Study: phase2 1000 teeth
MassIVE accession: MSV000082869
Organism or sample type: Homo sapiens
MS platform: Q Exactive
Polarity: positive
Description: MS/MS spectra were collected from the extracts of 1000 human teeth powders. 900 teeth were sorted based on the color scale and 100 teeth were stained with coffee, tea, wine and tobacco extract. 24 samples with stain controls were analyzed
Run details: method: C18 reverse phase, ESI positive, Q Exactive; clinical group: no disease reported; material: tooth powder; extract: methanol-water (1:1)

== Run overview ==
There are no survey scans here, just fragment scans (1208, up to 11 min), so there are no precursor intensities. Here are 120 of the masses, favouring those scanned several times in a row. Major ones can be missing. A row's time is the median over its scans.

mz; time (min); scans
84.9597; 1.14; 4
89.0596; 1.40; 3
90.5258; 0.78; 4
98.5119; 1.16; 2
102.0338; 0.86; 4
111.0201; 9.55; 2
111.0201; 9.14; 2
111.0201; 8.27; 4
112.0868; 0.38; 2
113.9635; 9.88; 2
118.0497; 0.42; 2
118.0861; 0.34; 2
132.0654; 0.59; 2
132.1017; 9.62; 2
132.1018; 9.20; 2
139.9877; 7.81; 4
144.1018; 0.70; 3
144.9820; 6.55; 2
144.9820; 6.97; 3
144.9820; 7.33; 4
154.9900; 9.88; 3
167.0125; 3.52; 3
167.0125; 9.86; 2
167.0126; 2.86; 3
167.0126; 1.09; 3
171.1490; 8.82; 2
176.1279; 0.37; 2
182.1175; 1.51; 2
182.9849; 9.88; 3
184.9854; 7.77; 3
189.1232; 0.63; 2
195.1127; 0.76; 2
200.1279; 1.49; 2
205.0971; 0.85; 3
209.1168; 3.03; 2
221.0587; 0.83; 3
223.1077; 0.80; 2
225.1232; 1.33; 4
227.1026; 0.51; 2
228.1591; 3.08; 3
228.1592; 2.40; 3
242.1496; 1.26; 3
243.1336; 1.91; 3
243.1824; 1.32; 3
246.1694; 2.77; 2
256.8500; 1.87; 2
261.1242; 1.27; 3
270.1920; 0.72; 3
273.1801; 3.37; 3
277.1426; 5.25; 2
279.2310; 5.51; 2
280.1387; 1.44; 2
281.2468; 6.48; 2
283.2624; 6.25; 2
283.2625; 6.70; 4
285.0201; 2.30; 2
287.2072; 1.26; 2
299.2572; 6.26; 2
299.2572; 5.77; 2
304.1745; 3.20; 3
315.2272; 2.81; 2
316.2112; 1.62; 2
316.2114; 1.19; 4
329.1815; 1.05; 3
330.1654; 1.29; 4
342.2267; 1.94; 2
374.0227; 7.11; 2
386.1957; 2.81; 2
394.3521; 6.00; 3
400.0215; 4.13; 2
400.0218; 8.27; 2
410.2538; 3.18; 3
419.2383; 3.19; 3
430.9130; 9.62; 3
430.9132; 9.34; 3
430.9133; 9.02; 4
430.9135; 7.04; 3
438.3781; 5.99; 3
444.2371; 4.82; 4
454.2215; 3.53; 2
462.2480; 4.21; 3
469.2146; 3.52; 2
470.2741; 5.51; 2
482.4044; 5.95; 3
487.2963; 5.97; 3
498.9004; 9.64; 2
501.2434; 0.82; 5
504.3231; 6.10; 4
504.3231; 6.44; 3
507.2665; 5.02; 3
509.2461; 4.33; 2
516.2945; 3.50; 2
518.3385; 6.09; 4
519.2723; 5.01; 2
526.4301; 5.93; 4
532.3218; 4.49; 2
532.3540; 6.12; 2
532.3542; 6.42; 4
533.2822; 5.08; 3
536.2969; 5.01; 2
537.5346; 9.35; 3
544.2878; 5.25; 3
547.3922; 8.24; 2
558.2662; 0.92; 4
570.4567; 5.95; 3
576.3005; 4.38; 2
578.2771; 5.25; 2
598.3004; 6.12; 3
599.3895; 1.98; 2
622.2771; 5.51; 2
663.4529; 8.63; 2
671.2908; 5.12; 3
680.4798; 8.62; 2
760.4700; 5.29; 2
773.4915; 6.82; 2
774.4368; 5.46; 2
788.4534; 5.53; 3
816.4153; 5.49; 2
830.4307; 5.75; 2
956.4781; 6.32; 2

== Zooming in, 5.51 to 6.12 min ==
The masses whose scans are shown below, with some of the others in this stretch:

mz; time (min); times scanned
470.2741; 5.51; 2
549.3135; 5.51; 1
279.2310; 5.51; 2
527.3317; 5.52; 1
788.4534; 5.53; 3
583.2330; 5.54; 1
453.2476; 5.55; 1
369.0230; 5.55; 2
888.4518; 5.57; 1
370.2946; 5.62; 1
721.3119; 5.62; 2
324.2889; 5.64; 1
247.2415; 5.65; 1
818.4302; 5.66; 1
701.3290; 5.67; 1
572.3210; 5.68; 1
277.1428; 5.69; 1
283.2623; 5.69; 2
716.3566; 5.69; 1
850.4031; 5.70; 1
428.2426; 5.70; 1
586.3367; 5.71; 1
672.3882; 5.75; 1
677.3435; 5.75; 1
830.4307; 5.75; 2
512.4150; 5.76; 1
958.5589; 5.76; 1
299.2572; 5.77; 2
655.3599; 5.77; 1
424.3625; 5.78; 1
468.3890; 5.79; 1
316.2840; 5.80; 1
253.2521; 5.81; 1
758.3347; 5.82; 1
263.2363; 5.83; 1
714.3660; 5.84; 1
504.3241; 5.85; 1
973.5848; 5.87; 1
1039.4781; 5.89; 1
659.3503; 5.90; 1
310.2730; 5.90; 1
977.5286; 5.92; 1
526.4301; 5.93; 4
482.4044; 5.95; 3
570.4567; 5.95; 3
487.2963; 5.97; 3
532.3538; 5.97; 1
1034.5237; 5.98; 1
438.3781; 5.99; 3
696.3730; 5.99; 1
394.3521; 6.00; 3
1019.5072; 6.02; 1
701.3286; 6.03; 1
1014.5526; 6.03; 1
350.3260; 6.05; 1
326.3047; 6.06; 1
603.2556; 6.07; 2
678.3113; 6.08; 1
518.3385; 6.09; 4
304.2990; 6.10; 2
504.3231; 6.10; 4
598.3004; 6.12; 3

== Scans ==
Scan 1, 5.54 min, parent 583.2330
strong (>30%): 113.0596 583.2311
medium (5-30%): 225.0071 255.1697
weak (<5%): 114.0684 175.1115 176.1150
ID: C30H40NaO8S+; most likely C30H40O8S as [M+Na]+. No structure assigned. Confidence 0.80. Class: Benzene and substituted derivatives. Another ion of the same compound would help confirm this.
Fragment ions:
- 113.0596: C6H9O2+
- 225.0071: C6H9O7S+
- 583.2311: C30H40NaO8S+ precursor

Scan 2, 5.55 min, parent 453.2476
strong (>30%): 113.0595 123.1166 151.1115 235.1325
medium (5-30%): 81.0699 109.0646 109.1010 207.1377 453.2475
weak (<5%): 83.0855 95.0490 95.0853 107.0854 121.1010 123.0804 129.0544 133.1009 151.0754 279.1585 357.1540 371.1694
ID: The ion is C24H37O8+. Confidence 0.95.
Fragment ions:
- 81.0699: C6H9+
- 83.0855: C6H11+
- 107.0854: C8H11+
- 109.0646: C7H9O+
- 109.1010: C8H13+
- 113.0595: C6H9O2+
- 123.1166: C9H15+
- 129.0544: C6H9O3+
- 133.1009: C10H13+
- 151.1115: C10H15O+
- 207.1377: C13H19O2+
- 235.1325: C14H19O3+
- 453.2475: C24H37O8+ precursor

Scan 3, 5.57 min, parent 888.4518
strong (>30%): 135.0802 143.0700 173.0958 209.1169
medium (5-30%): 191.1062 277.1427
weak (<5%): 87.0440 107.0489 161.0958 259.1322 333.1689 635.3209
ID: C50H66NO13+; most likely C50H62O13 as [M+NH4]+. No structure assigned. Confidence 0.90. Class: Benzene and substituted derivatives.
Fragment ions:
- 135.0802: C9H11O+
- 143.0700: C7H11O3+
- 173.0958: C12H13O+
- 191.1062: C12H15O2+
- 209.1169: C12H17O3+
- 259.1322: C16H19O3+
- 277.1427: C16H21O4+
Chance of each structure for C50H62O13 [M+NH4]+:
- C=C(C)C(=O)OCC(O)COc1ccc(C(C)(C)c2ccc(OCC(O)COCC(O)COc3ccc(C(C)(C)c4ccc(OCC(O)COC(=O)C(=C)C)cc4)cc3)cc2)cc1 (in silico), p=16%
- CC=CC(=O)OCC(O)COc1ccc(C(C)(C)c2ccc(OCC(O)COCC(O)COc3ccc(C(C)(C)c4ccc(OCC(O)COC(=O)C=CC)cc4)cc3)cc2)cc1 (in silico), p=5%
- none of these, p=79%

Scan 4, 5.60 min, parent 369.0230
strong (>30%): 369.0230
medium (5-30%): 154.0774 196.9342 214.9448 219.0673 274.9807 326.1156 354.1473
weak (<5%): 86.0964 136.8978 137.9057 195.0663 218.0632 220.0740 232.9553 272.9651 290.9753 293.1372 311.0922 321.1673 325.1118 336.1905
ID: Reads as inorganic or metal-containing ion. Confidence 0.80.

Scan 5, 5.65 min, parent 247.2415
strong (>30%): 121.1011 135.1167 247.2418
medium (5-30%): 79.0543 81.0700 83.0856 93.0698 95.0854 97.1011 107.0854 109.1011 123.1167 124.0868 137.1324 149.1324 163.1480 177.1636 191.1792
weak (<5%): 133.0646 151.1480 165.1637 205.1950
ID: The ion is C18H31+. Confidence 1.00.
Fragment ions:
- 79.0543: C6H7+
- 81.0700: C6H9+
- 83.0856: C6H11+
- 93.0698: C7H9+
- 95.0854: C7H11+
- 97.1011: C7H13+
- 107.0854: C8H11+
- 109.1011: C8H13+
- 121.1011: C9H13+
- 123.1167: C9H15+
- 135.1167: C10H15+
- 137.1324: C10H17+
- 149.1324: C11H17+
- 151.1480: C11H19+
- 163.1480: C12H19+
- 165.1637: C12H21+
- 177.1636: C13H21+
- 191.1792: C14H23+
- 205.1950: C15H25+
- 247.2418: C18H31+ precursor

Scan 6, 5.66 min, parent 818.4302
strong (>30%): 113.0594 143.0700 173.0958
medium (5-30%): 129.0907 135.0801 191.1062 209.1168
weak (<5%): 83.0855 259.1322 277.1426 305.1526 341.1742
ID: C43H64NO14+; most likely C43H60O14 as [M+NH4]+. No structure assigned. Confidence 0.89. Class: Benzene and substituted derivatives.
Fragment ions:
- 113.0594: C6H9O2+
- 129.0907: C7H13O2+
- 135.0801: C9H11O+
- 143.0700: C7H11O3+
- 173.0958: C12H13O+
- 191.1062: C12H15O2+
- 209.1168: C12H17O3+
- 277.1426: C16H21O4+

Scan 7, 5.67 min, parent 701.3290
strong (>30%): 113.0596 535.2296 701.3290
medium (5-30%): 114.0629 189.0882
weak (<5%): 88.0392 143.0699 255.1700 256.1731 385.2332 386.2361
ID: C39H50NaO10+; most likely C39H50O10 as [M+Na]+. No structure assigned. Another ion of the same compound would help confirm this. Confidence 0.74.
Fragment ions:
- 113.0596: C6H9O2+
- 189.0882: C10H14NaO2+
- 385.2332: C22H34NaO4+
- 701.3290: C39H50NaO10+ precursor

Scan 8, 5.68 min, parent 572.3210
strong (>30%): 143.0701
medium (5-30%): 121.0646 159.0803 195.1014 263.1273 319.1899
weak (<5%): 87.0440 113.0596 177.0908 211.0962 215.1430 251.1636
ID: C32H46NO8+; most likely C32H42O8 as [M+NH4]+. No structure assigned. Confidence 0.99. Class: Benzene and substituted derivatives.
Fragment ions:
- 121.0646: C8H9O+
- 143.0701: C7H11O3+
- 159.0803: C11H11O+
- 195.1014: C11H15O3+
- 263.1273: C15H19O4+
- 319.1899: C19H27O4+

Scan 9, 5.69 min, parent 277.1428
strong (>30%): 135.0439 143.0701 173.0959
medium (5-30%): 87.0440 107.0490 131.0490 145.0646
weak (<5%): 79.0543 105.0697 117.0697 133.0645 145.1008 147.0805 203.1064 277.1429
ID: Tentative composition C16H21O4+. Confidence 0.53.
Fragment ions:
- 87.0440: C4H7O2+
- 107.0490: C7H7O+
- 131.0490: C9H7O+
- 135.0439: C8H7O2+
- 143.0701: C7H11O3+
- 145.0646: C10H9O+
- 173.0959: C12H13O+
- 277.1429: C16H21O4+ precursor
Chance of each structure for C16H20O4 [M+H]+:
- C=C(C)C(=O)OCC(O)COc1ccc2c(c1)C2CC, p=8%
- C=CCc1ccccc1OCC(O)COC(=O)C(=C)C (in silico), p=4%
- none of these, p=88%

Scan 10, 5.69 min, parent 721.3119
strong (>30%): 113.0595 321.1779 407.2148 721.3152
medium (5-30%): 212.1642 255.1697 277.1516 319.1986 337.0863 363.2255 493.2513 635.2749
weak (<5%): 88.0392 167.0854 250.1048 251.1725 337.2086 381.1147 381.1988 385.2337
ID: By mass alone: 88.0392 C3H6NO2+. Ranked ion formulas (unconfirmed): C30H49N4O16+, score 0.13.

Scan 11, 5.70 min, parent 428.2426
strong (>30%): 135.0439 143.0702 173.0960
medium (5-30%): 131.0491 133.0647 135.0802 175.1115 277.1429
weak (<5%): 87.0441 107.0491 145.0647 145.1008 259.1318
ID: Tentative composition C25H34NO5+. Confidence 0.84.
Fragment ions:
- 87.0441: C4H7O2+
- 107.0491: C7H7O+
- 131.0491: C9H7O+
- 133.0647: C9H9O+
- 135.0439: C8H7O2+
- 135.0802: C9H11O+
- 143.0702: C7H11O3+
- 173.0960: C12H13O+
- 175.1115: C12H15O+
- 277.1429: C16H21O4+

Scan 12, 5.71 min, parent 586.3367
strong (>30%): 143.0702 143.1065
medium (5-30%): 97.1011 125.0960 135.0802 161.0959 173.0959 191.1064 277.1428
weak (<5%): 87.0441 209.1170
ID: C33H48NO8+; most likely C33H44O8 as [M+NH4]+. No structure assigned. Confidence 0.98. Class: Benzene and substituted derivatives.
Fragment ions:
- 97.1011: C7H13+
- 125.0960: C8H13O+
- 135.0802: C9H11O+
- 143.0702: C7H11O3+
- 143.1065: C8H15O2+
- 161.0959: C11H13O+
- 173.0959: C12H13O+
- 191.1064: C12H15O2+
- 209.1170: C12H17O3+
- 277.1428: C16H21O4+

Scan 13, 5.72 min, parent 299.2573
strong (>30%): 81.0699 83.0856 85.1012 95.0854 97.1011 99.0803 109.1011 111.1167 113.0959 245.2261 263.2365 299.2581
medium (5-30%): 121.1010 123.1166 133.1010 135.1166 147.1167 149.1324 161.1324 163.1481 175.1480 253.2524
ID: The ion is C18H35O3+. Confidence 1.00.
Fragment ions:
- 81.0699: C6H9+
- 83.0856: C6H11+
- 85.1012: C6H13+
- 95.0854: C7H11+
- 97.1011: C7H13+
- 99.0803: C6H11O+
- 109.1011: C8H13+
- 111.1167: C8H15+
- 113.0959: C7H13O+
- 121.1010: C9H13+
- 123.1166: C9H15+
- 133.1010: C10H13+
- 135.1166: C10H15+
- 147.1167: C11H15+
- 149.1324: C11H17+
- 161.1324: C12H17+
- 163.1481: C12H19+
- 245.2261: C18H29+
- 253.2524: C17H33O+
- 263.2365: C18H31O+
- 299.2581: C18H35O3+ precursor

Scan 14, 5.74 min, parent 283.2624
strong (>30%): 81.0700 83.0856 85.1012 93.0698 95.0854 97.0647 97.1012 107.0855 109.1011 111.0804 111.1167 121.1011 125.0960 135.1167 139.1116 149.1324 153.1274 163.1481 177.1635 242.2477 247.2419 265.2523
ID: The ion is C18H35O2+. Confidence 1.00.
Fragment ions:
- 81.0700: C6H9+
- 83.0856: C6H11+
- 85.1012: C6H13+
- 93.0698: C7H9+
- 95.0854: C7H11+
- 97.0647: C6H9O+
- 97.1012: C7H13+
- 107.0855: C8H11+
- 109.1011: C8H13+
- 111.0804: C7H11O+
- 111.1167: C8H15+
- 121.1011: C9H13+
- 125.0960: C8H13O+
- 135.1167: C10H15+
- 139.1116: C9H15O+
- 149.1324: C11H17+
- 153.1274: C10H17O+
- 247.2419: C18H31+
- 265.2523: C18H33O+

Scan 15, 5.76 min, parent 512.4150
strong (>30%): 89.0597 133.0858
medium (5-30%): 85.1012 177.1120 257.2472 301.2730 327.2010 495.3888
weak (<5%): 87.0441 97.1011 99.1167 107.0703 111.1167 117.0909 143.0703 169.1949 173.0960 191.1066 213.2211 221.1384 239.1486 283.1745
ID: Likely Dodecylheptaglycol, CCCCCCCCCCCCOCCOCCOCCOCCOCCOCCOCCO or a close isomer (C26H54O8, [M+NH4]+). Confidence 0.70. Class: Organooxygen compounds.
Fragment ions:
- 85.1012: C6H13+
- 87.0441: C4H7O2+
- 89.0597: C4H9O2+
- 117.0909: C6H13O2+
- 133.0858: C6H13O3+
- 177.1120: C8H17O4+
- 191.1066: C12H15O2+
- 257.2472: C16H33O2+
- 327.2010: C14H31O8+
- 495.3888: C26H55O8+

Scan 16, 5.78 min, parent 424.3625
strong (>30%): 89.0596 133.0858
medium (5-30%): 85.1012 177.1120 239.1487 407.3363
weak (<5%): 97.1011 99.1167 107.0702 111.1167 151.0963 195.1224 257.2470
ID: Likely Laureth-5, CCCCCCCCCCCCOCCOCCOCCOCCOCCO or a close isomer (C22H46O6, [M+NH4]+). Confidence 0.82. Class: Organooxygen compounds.
Fragment ions:
- 85.1012: C6H13+
- 151.0963: C6H15O4+
- 239.1487: C10H23O6+
- 407.3363: C22H47O6+

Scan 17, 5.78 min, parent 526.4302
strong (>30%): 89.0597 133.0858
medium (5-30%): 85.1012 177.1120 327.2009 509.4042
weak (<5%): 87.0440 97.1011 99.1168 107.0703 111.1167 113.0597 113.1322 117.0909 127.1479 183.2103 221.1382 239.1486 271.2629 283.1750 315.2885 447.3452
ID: C27H60NO8+; most likely C27H56O8 as [M+NH4]+. No structure assigned. Confidence 0.97. Class: Organooxygen compounds.
Fragment ions:
- 85.1012: C6H13+
- 87.0440: C4H7O2+
- 117.0909: C6H13O2+
- 239.1486: C10H23O6+
- 283.1750: C12H27O7+
- 327.2009: C14H31O8+
- 509.4042: C27H57O8+
Chance of each structure for C27H56O8 [M+NH4]+:
- CCCCCCCCCCCCCOCCOCCOCCOCCOCCOCCOCCO, p=19%
- CCCCCCCCCCCC(C)OCCOCCOCCOCCOCCOCCOCCO (in silico), p=10%
- none of these, p=71%

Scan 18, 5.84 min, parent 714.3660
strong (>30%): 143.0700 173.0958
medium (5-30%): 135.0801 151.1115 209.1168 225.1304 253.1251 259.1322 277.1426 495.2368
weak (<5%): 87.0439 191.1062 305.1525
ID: Ranked ion formulas (unconfirmed): C39H56NO9S+, score 0.40.

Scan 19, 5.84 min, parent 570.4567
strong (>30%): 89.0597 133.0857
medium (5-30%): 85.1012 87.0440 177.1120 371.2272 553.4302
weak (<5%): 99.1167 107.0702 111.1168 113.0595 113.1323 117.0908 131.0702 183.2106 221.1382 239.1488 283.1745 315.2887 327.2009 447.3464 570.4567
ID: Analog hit: Polidocanol | CCCCCCCCCCCCOCCOCCOCCOCCOCCOCCOCCOCCOCCO | [M+NH4]+ | delta -30.0106 | -CH2O. So [M+NH4]+ of C29H60O9. The formula is firmer than the structure.
Fragment ions:
- 85.1012: C6H13+
- 87.0440: C4H7O2+
- 89.0597: C4H9O2+
- 99.1167: C7H15+
- 107.0702: C4H11O3+
- 111.1168: C8H15+
- 113.1323: C8H17+
- 117.0908: C6H13O2+
- 131.0702: C6H11O3+
- 133.0857: C6H13O3+
- 177.1120: C8H17O4+
- 183.2106: C13H27+
- 221.1382: C10H21O5+
- 239.1488: C10H23O6+
- 283.1745: C12H27O7+
- 327.2009: C14H31O8+
- 371.2272: C16H35O9+
- 553.4302: C29H61O9+
- 570.4567: C29H64NO9+ precursor

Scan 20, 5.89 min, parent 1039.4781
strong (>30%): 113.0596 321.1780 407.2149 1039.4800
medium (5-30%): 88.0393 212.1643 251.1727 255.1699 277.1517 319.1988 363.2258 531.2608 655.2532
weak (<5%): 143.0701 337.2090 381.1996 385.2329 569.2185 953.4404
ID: By mass alone: 113.0596 C6H9O2+, 88.0393 C3H6NO2+.

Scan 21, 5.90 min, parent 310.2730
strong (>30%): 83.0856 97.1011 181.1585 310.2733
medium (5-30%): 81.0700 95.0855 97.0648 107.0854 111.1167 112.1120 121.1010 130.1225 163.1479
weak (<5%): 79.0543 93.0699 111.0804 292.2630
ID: The ion is C19H36NO2+. Confidence 0.92.
Fragment ions:
- 81.0700: C6H9+
- 83.0856: C6H11+
- 93.0699: C7H9+
- 95.0855: C7H11+
- 97.0648: C6H9O+
- 97.1011: C7H13+
- 107.0854: C8H11+
- 111.1167: C8H15+
- 112.1120: C7H14N+
- 121.1010: C9H13+
- 130.1225: C7H16NO+
- 163.1479: C12H19+
- 181.1585: C12H21O+
- 292.2630: C19H34NO+
- 310.2733: C19H36NO2+ precursor

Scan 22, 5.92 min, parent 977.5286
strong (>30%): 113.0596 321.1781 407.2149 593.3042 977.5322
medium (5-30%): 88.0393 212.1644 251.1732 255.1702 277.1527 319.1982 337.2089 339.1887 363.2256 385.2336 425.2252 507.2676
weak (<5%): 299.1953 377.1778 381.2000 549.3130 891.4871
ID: By mass alone: 113.0596 C6H9O2+, 88.0393 C3H6NO2+.

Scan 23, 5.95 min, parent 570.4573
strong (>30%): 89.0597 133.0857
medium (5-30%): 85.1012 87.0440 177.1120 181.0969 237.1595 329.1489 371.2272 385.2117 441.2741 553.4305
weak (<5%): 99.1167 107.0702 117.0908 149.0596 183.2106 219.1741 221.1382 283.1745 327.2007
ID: C29H64NO9+; most likely C29H60O9 as [M+NH4]+. No structure assigned. Confidence 0.91. Class: Organooxygen compounds.
Fragment ions:
- 85.1012: C6H13+
- 87.0440: C4H7O2+
- 89.0597: C4H9O2+
- 133.0857: C6H13O3+
- 177.1120: C8H17O4+
- 283.1745: C12H27O7+
- 371.2272: C16H35O9+
- 553.4305: C29H61O9+
Chance of each structure for C29H60O9 [M+NH4]+:
- CCCCCCCCCCCC(C)OCCOCCOCCOCCOCCOCCOCCOCCO, p=26%
- CCCCCCCCCCCCCOCCOCCOCCOCCOCCOCCOCCOCCO, p=14%
- CCCCCCCCCCC(CC)OCCOCCOCCOCCOCCOCCOCCOCCO (in silico), p=4%
- CCCCCCC(CCCCCC)OCCOCCOCCOCCOCCOCCOCCOCCO (in silico), p=3%
- none of these, p=53%

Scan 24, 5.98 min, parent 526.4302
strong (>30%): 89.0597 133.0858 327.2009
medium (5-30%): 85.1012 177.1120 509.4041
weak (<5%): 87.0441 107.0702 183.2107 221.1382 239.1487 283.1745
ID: C27H60NO8+; most likely C27H56O8 as [M+NH4]+. No structure assigned. Confidence 0.99. Class: Organooxygen compounds.
Fragment ions:
- 85.1012: C6H13+
- 239.1487: C10H23O6+
- 283.1745: C12H27O7+
- 327.2009: C14H31O8+
- 509.4041: C27H57O8+
Chance of each structure for C27H56O8 [M+NH4]+:
- CCCCCCCCCCCCCOCCOCCOCCOCCOCCOCCOCCO, p=19%
- CCCCCCCCCCCC(C)OCCOCCOCCOCCOCCOCCOCCO (in silico), p=10%
- none of these, p=71%

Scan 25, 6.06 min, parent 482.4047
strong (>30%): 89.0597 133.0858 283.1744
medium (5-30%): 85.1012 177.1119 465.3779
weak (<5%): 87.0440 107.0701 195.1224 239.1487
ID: C25H56NO7+; most likely C25H52O7 as [M+NH4]+. No structure assigned. Confidence 0.91. Class: Organooxygen compounds.
Fragment ions:
- 85.1012: C6H13+
- 195.1224: C8H19O5+
- 283.1744: C12H27O7+
- 465.3779: C25H53O7+
Chance of each structure for C25H52O7 [M+NH4]+:
- CCCCCCCCCCCCCOCCOCCOCCOCCOCCOCCO, p=28%
- CCCCCCCCCCCC(C)OCCOCCOCCOCCOCCOCCO (in silico), p=6%
- none of these, p=66%

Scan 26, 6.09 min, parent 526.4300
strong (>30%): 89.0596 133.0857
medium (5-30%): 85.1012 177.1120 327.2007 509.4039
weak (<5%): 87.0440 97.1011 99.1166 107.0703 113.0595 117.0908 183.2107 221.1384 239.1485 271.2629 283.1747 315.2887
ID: C27H60NO8+; most likely C27H56O8 as [M+NH4]+. No structure assigned. Confidence 0.97. Class: Organooxygen compounds.
Fragment ions:
- 85.1012: C6H13+
- 283.1747: C12H27O7+
- 327.2007: C14H31O8+
- 509.4039: C27H57O8+
Chance of each structure for C27H56O8 [M+NH4]+:
- CCCCCCCCCCCCCOCCOCCOCCOCCOCCOCCOCCO, p=19%
- CCCCCCCCCCCC(C)OCCOCCOCCOCCOCCOCCOCCO (in silico), p=10%
- none of these, p=71%

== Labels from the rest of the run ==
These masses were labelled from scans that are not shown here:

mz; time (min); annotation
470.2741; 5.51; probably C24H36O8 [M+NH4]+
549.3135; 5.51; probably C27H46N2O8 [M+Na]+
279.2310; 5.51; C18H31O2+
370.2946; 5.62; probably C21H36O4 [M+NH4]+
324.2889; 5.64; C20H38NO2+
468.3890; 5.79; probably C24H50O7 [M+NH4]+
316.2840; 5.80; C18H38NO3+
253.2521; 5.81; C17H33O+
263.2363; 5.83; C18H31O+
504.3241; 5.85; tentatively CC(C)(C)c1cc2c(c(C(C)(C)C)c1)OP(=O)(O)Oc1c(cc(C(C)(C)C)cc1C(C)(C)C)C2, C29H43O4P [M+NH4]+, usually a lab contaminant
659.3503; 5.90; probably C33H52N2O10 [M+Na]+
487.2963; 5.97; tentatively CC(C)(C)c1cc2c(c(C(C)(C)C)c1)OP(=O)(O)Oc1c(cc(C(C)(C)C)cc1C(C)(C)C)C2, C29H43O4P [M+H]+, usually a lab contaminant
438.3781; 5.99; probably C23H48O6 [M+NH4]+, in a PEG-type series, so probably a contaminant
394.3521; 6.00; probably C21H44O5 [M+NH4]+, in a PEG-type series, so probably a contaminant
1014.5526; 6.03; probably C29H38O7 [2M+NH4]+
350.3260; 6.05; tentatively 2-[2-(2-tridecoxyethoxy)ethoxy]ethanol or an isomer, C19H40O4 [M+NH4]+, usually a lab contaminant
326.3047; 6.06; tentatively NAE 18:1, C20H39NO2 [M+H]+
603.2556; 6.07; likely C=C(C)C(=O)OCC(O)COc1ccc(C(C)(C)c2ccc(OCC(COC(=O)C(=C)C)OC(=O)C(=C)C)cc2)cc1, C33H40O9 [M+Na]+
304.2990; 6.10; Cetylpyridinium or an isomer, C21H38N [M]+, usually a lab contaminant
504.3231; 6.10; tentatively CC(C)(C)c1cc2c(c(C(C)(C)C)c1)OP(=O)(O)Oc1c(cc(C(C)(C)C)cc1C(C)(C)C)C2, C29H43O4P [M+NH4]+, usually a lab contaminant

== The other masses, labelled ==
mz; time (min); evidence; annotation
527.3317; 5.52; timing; probably [M+H]+ of the molecule that gives 549.3135 (C27H46N2O8)
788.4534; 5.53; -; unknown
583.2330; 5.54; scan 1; probably C30H40O8S [M+Na]+
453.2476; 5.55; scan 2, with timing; probably [M+H]+ of the molecule that gives 470.2741 (C24H36O8)
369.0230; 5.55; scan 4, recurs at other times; probably an inorganic or metal-containing ion (perhaps background, or a peak's tail)
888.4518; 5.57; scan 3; probably C50H62O13 [M+NH4]+
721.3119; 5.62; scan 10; unknown
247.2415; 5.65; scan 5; C18H31+
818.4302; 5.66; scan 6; probably C43H60O14 [M+NH4]+
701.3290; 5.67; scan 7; probably C39H50O10 [M+Na]+
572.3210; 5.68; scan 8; probably C32H42O8 [M+NH4]+
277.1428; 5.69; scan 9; tentatively C16H21O4+
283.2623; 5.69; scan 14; C18H35O2+
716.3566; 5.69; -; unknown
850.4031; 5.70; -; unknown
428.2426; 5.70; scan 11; tentatively C25H34NO5+
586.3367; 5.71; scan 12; probably C33H44O8 [M+NH4]+
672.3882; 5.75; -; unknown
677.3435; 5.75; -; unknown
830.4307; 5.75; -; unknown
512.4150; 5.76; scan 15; likely Dodecylheptaglycol or an isomer, C26H54O8 [M+NH4]+, usually a lab contaminant
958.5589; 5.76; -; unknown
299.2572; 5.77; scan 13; C18H35O3+
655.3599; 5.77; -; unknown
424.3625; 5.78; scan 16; likely Laureth-5 or an isomer, C22H46O6 [M+NH4]+, usually a lab contaminant
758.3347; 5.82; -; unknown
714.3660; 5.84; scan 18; unknown
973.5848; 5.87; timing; probably [2M+H]+ of the molecule that gives 504.3241 (C29H43O4P), usually a lab contaminant
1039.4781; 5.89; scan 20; unknown
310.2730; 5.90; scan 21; C19H36NO2+
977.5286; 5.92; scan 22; unknown
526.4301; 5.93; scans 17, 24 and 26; probably C27H56O8 [M+NH4]+, in a PEG-type series, so probably a contaminant
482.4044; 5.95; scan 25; probably C25H52O7 [M+NH4]+, in a PEG-type series, so probably a contaminant
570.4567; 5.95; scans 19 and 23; probably C29H60O9 [M+NH4]+, in a PEG-type series, so probably a contaminant
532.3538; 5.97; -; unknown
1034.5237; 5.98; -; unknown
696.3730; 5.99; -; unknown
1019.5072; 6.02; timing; probably [2M+Na]+ of the molecule that gives 1014.5526 (C29H38O7)
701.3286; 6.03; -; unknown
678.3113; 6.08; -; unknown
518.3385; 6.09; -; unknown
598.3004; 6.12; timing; probably [M+NH4]+ of the molecule that gives 603.2556 (C33H40O9)

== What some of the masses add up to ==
- At 5.51 min, 2 masses probably come from one molecule, C24H36O8: 470.2741 [M+NH4]+ and 453.2476 [M+H]+.
- At 5.51 min, 2 masses probably come from one molecule, C27H46N2O8: 549.3135 [M+Na]+ and 527.3317 [M+H]+.
- At 5.85 min, 2 masses probably come from one molecule, tentatively CC(C)(C)c1cc2c(c(C(C)(C)C)c1)OP(=O)(O)Oc1c(cc(C(C)(C)C)cc1C(C)(C)C)C2 (C29H43O4P), usually a lab contaminant: 504.3241 [M+NH4]+ and 973.5848 [2M+H]+.
- At 6.03 min, 2 masses probably come from one molecule, C29H38O7: 1014.5526 [2M+NH4]+ and 1019.5072 [2M+Na]+.
- At 6.07 min, 2 masses probably come from one molecule, likely C=C(C)C(=O)OCC(O)COc1ccc(C(C)(C)c2ccc(OCC(COC(=O)C(=C)C)OC(=O)C(=C)C)cc2)cc1 (C33H40O9): 603.2556 [M+Na]+ and 598.3004 [M+NH4]+.